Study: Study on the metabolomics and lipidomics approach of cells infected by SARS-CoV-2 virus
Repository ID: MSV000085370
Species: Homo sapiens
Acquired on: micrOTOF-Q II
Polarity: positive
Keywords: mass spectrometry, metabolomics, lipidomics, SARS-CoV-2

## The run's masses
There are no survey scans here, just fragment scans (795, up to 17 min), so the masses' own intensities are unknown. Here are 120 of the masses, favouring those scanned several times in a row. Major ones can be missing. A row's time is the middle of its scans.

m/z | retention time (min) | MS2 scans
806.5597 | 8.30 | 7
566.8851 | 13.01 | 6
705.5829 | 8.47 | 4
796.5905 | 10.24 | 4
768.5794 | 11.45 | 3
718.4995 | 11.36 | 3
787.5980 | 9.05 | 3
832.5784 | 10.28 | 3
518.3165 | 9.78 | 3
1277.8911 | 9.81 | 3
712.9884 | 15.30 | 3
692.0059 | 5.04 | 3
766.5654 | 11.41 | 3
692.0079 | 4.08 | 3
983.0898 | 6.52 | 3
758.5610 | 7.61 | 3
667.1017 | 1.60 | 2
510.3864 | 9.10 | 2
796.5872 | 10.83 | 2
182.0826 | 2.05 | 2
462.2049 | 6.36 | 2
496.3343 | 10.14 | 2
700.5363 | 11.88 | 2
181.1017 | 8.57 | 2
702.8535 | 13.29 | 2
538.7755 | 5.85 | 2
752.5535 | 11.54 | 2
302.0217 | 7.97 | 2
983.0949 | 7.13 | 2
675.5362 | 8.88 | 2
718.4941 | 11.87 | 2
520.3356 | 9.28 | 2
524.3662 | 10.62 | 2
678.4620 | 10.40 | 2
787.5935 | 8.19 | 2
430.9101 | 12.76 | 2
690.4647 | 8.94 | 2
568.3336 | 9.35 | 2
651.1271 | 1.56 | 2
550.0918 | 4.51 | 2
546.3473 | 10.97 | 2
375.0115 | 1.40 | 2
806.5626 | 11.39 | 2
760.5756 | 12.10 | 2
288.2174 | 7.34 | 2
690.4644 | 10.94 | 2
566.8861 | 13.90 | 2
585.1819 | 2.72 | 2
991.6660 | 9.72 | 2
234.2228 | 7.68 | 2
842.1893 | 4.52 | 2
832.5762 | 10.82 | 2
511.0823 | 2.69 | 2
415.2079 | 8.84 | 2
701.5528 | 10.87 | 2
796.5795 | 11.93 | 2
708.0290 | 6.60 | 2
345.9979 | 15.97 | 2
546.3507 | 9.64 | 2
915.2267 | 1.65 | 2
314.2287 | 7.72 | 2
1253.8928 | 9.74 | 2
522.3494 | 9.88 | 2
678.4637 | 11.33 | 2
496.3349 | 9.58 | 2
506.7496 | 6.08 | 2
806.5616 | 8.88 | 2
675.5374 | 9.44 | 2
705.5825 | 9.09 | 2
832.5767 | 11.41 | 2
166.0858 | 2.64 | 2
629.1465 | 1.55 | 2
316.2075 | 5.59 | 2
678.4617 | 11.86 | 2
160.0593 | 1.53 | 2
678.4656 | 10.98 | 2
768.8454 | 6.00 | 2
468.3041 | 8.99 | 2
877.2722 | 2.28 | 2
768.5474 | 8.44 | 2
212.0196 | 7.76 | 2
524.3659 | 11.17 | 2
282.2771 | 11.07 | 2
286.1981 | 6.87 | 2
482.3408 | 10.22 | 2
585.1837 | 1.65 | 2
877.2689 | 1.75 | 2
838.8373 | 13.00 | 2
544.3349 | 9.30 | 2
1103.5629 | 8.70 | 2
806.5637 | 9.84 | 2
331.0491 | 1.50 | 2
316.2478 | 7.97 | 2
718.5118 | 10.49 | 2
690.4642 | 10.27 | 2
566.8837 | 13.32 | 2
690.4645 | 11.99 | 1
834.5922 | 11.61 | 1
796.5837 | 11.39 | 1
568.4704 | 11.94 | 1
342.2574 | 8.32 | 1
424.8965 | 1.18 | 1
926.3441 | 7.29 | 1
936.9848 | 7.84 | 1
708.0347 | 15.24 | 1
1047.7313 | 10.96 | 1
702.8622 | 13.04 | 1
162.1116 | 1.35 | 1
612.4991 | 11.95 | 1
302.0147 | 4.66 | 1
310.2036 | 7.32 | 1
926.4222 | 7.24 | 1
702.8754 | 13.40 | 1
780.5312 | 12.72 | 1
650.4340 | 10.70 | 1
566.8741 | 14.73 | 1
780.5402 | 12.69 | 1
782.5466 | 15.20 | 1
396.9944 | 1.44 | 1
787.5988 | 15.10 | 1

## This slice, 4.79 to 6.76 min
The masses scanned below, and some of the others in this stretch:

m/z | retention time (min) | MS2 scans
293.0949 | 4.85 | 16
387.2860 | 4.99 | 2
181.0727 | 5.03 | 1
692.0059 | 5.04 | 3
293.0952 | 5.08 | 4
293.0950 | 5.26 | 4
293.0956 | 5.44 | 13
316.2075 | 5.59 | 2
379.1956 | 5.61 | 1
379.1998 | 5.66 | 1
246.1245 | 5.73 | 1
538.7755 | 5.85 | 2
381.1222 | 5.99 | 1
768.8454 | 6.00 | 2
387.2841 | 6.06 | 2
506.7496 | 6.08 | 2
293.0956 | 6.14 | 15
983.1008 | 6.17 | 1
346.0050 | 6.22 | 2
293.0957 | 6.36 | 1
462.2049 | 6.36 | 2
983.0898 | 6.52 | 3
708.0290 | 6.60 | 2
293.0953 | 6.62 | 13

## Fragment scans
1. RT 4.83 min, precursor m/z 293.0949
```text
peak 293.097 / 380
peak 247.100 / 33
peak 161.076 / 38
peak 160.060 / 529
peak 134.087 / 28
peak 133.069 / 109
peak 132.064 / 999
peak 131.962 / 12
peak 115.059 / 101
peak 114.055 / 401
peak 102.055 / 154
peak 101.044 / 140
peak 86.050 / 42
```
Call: C10H16N2O8, seen as [M+H]+; assigned to EDTA, O=C(O)CN(CCN(CC(=O)O)CC(=O)O)CC(=O)O. Estimated probability 0.94.
Peak assignments: m/z 102.055 C4H8NO2+ (loss of C6H9NO6); m/z 114.055 C5H8NO2+ (loss of C5H9NO6); m/z 132.064 C5H10NO3+ (loss of C5H7NO5); m/z 160.060 C6H10NO4+ (loss of C4H7NO4); m/z 293.097 precursor
Structure candidates for C10H16N2O8 [M+H]+, most likely first: EDTA, O=C(O)CN(CCN(CC(=O)O)CC(=O)O)CC(=O)O (94%); something else (6%)

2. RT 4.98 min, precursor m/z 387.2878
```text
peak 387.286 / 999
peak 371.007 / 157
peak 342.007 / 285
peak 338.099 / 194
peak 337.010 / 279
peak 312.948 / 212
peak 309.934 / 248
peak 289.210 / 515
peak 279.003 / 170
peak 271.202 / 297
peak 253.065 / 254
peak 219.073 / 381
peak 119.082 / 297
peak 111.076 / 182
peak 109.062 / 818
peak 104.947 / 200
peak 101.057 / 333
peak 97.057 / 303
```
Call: Best ion formula, uncertain: C25H39O3+. This scan alone may not settle the call. Much of the strong signal is not assigned to this ion.

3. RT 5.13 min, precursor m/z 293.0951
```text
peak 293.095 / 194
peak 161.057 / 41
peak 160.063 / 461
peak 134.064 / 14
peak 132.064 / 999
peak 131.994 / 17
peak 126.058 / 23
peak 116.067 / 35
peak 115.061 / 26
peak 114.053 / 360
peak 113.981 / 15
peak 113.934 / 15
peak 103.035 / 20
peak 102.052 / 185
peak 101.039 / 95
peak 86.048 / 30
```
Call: C10H16N2O8, seen as [M+H]+; assigned to EDTA, O=C(O)CN(CCN(CC(=O)O)CC(=O)O)CC(=O)O. Estimated probability 0.94.
Peak assignments: m/z 132.064 C5H10NO3+ (loss of C5H7NO5); m/z 160.063 C9H8N2O+•; m/z 293.095 precursor
Structure candidates for C10H16N2O8 [M+H]+, most likely first: EDTA, O=C(O)CN(CCN(CC(=O)O)CC(=O)O)CC(=O)O (94%); something else (6%)

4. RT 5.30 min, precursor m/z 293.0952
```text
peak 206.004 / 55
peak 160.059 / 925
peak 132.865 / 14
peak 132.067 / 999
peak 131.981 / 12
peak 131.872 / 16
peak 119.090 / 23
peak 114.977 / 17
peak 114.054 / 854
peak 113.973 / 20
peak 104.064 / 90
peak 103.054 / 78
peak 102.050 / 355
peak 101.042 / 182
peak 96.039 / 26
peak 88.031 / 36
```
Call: C10H16N2O8, seen as [M+H]+; assigned to EDTA, O=C(O)CN(CCN(CC(=O)O)CC(=O)O)CC(=O)O. Estimated probability 0.94.
Peak assignments: m/z 114.054 C5H8NO2+ (loss of C5H9NO6); m/z 132.067 C8H8N2+•; m/z 160.059 C6H10NO4+ (loss of C4H7NO4)
Structure candidates for C10H16N2O8 [M+H]+, most likely first: EDTA, O=C(O)CN(CCN(CC(=O)O)CC(=O)O)CC(=O)O (94%); something else (6%)

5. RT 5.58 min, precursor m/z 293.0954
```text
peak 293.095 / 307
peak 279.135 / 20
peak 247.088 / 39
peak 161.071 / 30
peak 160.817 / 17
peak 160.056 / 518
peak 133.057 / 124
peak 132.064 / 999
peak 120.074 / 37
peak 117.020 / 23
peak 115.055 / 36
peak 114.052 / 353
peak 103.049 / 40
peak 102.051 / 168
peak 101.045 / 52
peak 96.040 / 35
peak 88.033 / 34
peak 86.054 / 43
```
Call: Best ion formula, uncertain: C10H17N2O8+. This scan alone may not settle the call.

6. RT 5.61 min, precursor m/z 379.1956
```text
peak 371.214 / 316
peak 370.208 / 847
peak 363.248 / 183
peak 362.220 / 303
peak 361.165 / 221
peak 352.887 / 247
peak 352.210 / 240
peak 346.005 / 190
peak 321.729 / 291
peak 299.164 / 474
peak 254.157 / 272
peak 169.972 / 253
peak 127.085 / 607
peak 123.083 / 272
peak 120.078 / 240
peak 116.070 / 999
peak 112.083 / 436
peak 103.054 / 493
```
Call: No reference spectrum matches. No confident formula. Fragments with one fitting formula: 116.070 C5H10NO2+, 103.054 C8H7+.

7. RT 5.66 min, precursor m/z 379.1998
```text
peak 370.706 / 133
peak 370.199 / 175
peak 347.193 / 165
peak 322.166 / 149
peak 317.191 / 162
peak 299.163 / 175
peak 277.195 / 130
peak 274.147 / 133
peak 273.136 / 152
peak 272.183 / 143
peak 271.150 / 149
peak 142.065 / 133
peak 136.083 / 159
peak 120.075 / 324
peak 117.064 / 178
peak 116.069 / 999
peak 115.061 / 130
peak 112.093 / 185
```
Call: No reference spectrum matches. No confident formula. Fragments with one fitting formula: 142.065 C10H8N+, 117.064 C4H9N2O2+.

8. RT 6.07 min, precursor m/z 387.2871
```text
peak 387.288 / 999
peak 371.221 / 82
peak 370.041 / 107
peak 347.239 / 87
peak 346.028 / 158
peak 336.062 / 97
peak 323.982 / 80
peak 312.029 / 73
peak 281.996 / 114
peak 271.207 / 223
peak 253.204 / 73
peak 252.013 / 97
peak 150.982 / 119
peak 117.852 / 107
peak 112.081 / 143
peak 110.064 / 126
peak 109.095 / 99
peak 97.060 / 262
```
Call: Best ion formula, uncertain: C25H39O3+. This scan alone may not settle the call.

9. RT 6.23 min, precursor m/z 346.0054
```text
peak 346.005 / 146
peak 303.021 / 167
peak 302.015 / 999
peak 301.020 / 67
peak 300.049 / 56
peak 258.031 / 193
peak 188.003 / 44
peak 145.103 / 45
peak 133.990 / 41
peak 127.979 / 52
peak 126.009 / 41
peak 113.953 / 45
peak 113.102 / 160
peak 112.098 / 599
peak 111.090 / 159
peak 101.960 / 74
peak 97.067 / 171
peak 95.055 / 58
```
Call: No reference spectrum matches. Tentative formulas, best first: C12H13ClN3O3S2+ 0.14. Fragments with one fitting formula: 111.090 C6H11N2+.

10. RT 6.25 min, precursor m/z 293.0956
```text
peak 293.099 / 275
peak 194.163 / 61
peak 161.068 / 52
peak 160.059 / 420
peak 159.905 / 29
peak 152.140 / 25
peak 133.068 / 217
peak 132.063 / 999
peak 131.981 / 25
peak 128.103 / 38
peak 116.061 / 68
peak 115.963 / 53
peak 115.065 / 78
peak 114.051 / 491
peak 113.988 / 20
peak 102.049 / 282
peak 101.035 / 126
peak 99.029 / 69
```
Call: Best ion formula, uncertain: C10H17N2O8+. This spectrum alone may not be enough to confirm it.

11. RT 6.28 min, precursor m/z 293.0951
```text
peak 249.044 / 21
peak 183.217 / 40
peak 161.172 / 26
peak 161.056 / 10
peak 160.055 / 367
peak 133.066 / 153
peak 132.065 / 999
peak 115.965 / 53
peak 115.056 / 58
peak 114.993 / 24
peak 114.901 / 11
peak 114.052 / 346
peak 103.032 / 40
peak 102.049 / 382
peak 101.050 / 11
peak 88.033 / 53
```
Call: Best ion formula, uncertain: C10H17N2O8+. This spectrum alone may not be enough to confirm it.

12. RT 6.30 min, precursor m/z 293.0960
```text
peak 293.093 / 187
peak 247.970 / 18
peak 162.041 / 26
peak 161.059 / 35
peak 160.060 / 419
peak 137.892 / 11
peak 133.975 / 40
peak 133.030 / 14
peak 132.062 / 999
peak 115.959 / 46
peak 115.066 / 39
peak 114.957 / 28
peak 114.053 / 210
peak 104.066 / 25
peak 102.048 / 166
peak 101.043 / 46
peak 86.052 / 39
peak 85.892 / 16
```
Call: Best ion formula, uncertain: C10H17N2O8+. This spectrum alone may not be enough to confirm it.

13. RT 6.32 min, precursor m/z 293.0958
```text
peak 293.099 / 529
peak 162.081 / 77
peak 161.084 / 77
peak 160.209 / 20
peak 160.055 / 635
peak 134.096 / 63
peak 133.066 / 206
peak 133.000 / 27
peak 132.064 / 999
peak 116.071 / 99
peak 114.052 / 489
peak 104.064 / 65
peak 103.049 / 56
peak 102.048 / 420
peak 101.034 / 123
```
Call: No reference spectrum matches. No confident formula. Fragments with one fitting formula: 134.096 C9H12N+, 132.064 C5H10NO3+, 101.034 C3H5N2O2+.

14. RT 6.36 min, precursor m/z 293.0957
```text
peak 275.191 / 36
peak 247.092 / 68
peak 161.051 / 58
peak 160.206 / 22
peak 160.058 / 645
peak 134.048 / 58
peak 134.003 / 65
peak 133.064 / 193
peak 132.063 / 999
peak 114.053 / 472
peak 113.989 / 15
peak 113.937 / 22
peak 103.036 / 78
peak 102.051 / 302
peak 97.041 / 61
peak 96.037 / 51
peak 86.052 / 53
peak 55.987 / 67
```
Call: Ion formula C10H17N2O8+; adduct and structure open. This scan alone may not settle the call.

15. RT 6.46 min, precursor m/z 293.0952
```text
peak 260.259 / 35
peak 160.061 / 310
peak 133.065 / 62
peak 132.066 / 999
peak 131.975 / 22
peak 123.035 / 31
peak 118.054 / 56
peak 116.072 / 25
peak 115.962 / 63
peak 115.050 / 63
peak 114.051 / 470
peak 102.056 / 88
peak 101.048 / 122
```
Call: Best ion formula, uncertain: C10H17N2O8+. This scan alone may not settle the call.

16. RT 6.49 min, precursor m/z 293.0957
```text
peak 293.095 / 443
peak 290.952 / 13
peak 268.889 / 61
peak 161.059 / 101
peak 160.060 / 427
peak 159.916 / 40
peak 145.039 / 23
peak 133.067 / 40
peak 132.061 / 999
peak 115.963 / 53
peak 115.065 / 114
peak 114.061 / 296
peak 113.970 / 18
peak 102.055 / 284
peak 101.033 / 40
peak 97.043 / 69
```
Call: Best ion formula, uncertain: C10H17N2O8+. This scan alone may not settle the call. Much of the strong signal is not assigned to this ion.

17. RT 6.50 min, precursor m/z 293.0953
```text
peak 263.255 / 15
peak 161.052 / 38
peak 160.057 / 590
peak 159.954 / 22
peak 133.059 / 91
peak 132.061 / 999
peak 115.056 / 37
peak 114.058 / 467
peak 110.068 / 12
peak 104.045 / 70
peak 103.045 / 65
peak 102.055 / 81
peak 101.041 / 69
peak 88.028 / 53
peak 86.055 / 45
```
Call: Ion formula C10H17N2O8+; adduct and structure open. This scan alone may not settle the call.

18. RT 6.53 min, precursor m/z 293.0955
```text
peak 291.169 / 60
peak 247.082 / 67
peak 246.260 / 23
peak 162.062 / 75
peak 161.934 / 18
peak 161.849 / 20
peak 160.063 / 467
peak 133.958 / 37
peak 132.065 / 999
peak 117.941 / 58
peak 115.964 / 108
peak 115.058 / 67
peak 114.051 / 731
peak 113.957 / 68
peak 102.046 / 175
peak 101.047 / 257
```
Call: C10H16N2O8, seen as [M+H]+; assigned to EDTA, O=C(O)CN(CCN(CC(=O)O)CC(=O)O)CC(=O)O. Estimated probability 0.91.
Peak assignments: m/z 102.046 C8H6+•; m/z 132.065 C5H10NO3+ (loss of C5H7NO5); m/z 160.063 C9H8N2O+•
Structure candidates for C10H16N2O8 [M+H]+, most likely first: EDTA, O=C(O)CN(CCN(CC(=O)O)CC(=O)O)CC(=O)O (91%); something else (9%)

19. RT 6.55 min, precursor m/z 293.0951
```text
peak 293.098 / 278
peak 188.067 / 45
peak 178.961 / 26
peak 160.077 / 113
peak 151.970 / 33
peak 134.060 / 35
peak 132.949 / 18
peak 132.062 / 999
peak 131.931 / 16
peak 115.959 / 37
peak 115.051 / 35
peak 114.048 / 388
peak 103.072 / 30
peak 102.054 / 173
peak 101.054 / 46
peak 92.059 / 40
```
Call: [M+H]+ of C10H16N2O8, probably EDTA, O=C(O)CN(CCN(CC(=O)O)CC(=O)O)CC(=O)O.

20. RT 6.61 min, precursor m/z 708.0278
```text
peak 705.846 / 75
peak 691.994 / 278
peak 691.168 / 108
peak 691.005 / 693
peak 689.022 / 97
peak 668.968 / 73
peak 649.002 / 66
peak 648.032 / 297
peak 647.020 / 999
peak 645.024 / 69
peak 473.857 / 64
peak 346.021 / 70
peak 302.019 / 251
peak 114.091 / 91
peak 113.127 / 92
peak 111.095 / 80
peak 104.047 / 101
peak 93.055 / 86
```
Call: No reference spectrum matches. No confident formula. Mass differences fit NH3 to 691.005. Fragments with one fitting formula: 114.091 C6H12NO+.

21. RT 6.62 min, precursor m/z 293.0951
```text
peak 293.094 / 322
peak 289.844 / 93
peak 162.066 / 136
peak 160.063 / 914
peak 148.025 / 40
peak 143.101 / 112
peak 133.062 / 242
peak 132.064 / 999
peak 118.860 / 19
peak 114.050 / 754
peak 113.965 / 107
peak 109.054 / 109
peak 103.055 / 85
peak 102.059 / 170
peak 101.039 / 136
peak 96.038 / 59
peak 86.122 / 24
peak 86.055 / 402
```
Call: Best ion formula, uncertain: C10H17N2O8+. This scan alone may not settle the call.

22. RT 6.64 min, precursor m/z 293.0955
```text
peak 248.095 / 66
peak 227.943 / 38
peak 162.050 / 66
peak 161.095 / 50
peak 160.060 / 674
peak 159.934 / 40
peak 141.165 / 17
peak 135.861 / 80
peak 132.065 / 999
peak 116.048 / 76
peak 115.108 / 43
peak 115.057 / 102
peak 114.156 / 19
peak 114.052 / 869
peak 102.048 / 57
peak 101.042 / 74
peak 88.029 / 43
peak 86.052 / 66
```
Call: [M+H]+ of C10H16N2O8, probably EDTA, O=C(O)CN(CCN(CC(=O)O)CC(=O)O)CC(=O)O. This scan alone may not settle the call. Estimated probability 0.71.
Peak assignments: m/z 132.065 C5H10NO3+ (loss of C5H7NO5); m/z 160.060 C6H10NO4+ (loss of C4H7NO4)
Structure candidates for C10H16N2O8 [M+H]+, most likely first: EDTA, O=C(O)CN(CCN(CC(=O)O)CC(=O)O)CC(=O)O (71%); O=CC(O)N(CCN(CC(=O)O)CC(=O)O)CC(=O)O (5%); something else (24%)

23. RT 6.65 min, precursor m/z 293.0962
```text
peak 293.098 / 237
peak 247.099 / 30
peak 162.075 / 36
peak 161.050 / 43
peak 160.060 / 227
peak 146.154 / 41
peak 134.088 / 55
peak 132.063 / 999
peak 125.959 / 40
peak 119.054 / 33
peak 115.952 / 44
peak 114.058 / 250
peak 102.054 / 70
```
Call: Best ion formula, uncertain: C10H17N2O8+. This scan alone may not settle the call.

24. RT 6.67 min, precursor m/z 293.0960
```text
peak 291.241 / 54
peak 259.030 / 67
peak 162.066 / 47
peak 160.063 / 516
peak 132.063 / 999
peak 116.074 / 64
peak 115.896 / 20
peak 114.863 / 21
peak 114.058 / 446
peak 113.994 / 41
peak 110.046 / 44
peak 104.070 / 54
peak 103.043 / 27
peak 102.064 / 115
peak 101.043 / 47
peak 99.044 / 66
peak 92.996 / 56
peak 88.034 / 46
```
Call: Best ion formula, uncertain: C10H17N2O8+. This scan alone may not settle the call.

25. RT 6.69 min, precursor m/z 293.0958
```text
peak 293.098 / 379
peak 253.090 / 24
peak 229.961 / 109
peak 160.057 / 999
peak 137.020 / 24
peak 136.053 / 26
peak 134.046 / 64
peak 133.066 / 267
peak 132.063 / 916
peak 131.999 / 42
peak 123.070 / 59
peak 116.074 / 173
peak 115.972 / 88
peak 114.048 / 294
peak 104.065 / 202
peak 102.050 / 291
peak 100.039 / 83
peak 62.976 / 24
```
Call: Best ion formula, uncertain: C10H17N2O8+. This scan alone may not settle the call.

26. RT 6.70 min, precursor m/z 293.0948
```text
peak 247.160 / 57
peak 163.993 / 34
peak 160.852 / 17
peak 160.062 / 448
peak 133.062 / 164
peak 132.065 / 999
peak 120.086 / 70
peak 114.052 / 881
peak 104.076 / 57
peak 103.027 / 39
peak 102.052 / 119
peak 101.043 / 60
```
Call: Tentatively EDTA, O=C(O)CN(CCN(CC(=O)O)CC(=O)O)CC(=O)O (C10H16N2O8, [M+H]+). This scan alone may not settle the call. Estimated probability 0.70.
Peak assignments: m/z 132.065 C5H10NO3+ (loss of C5H7NO5); m/z 160.062 C9H8N2O+•
Structure candidates for C10H16N2O8 [M+H]+, most likely first: EDTA, O=C(O)CN(CCN(CC(=O)O)CC(=O)O)CC(=O)O (70%); O=CC(O)N(CCN(CC(=O)O)CC(=O)O)CC(=O)O (4%); CC(=O)ON(CCN(CC(=O)O)CC(=O)O)CC(=O)O (4%); O=COCN(CCN(CC(=O)O)CC(=O)O)CC(=O)O (3%); something else (19%)

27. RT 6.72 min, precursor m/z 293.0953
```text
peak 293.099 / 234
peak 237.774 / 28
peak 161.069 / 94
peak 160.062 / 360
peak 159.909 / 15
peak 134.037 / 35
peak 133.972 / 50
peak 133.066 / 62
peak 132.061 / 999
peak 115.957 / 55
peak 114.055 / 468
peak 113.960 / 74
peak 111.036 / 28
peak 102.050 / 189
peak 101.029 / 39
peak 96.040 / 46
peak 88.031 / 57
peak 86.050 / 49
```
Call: Best ion formula, uncertain: C10H17N2O8+. This scan alone may not settle the call.

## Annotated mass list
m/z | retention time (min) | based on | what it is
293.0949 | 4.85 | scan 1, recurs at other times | EDTA, C10H16N2O8 [M+H]+, usually a lab contaminant (perhaps background, or a peak's tail)
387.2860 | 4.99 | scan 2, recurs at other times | tentatively C25H39O3+ (the spectrum may be mixed) (perhaps background, or a peak's tail)
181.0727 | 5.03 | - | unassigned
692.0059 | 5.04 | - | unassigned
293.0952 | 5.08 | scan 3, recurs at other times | EDTA, C10H16N2O8 [M+H]+, usually a lab contaminant (perhaps background, or a peak's tail)
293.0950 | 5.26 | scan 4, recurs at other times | EDTA, C10H16N2O8 [M+H]+, usually a lab contaminant (perhaps background, or a peak's tail)
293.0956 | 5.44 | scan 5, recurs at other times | tentatively C10H17N2O8+ (perhaps background, or a peak's tail)
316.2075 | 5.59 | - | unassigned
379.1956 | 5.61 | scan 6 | unassigned
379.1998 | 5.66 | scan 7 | unassigned
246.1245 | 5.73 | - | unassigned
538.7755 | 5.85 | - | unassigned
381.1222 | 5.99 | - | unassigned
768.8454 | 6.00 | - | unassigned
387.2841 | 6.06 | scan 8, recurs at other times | tentatively C25H39O3+ (perhaps background, or a peak's tail)
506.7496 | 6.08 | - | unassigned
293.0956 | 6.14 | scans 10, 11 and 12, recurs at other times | tentatively C10H17N2O8+ (perhaps background, or a peak's tail)
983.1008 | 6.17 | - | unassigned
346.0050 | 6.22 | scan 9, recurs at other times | unassigned (perhaps background, or a peak's tail)
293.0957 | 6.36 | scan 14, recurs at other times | probably C10H17N2O8+ (perhaps background, or a peak's tail)
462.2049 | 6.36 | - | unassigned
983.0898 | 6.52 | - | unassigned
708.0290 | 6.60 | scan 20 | unassigned
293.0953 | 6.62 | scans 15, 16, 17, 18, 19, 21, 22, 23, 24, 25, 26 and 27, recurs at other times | EDTA, C10H16N2O8 [M+H]+, usually a lab contaminant (perhaps background, or a peak's tail)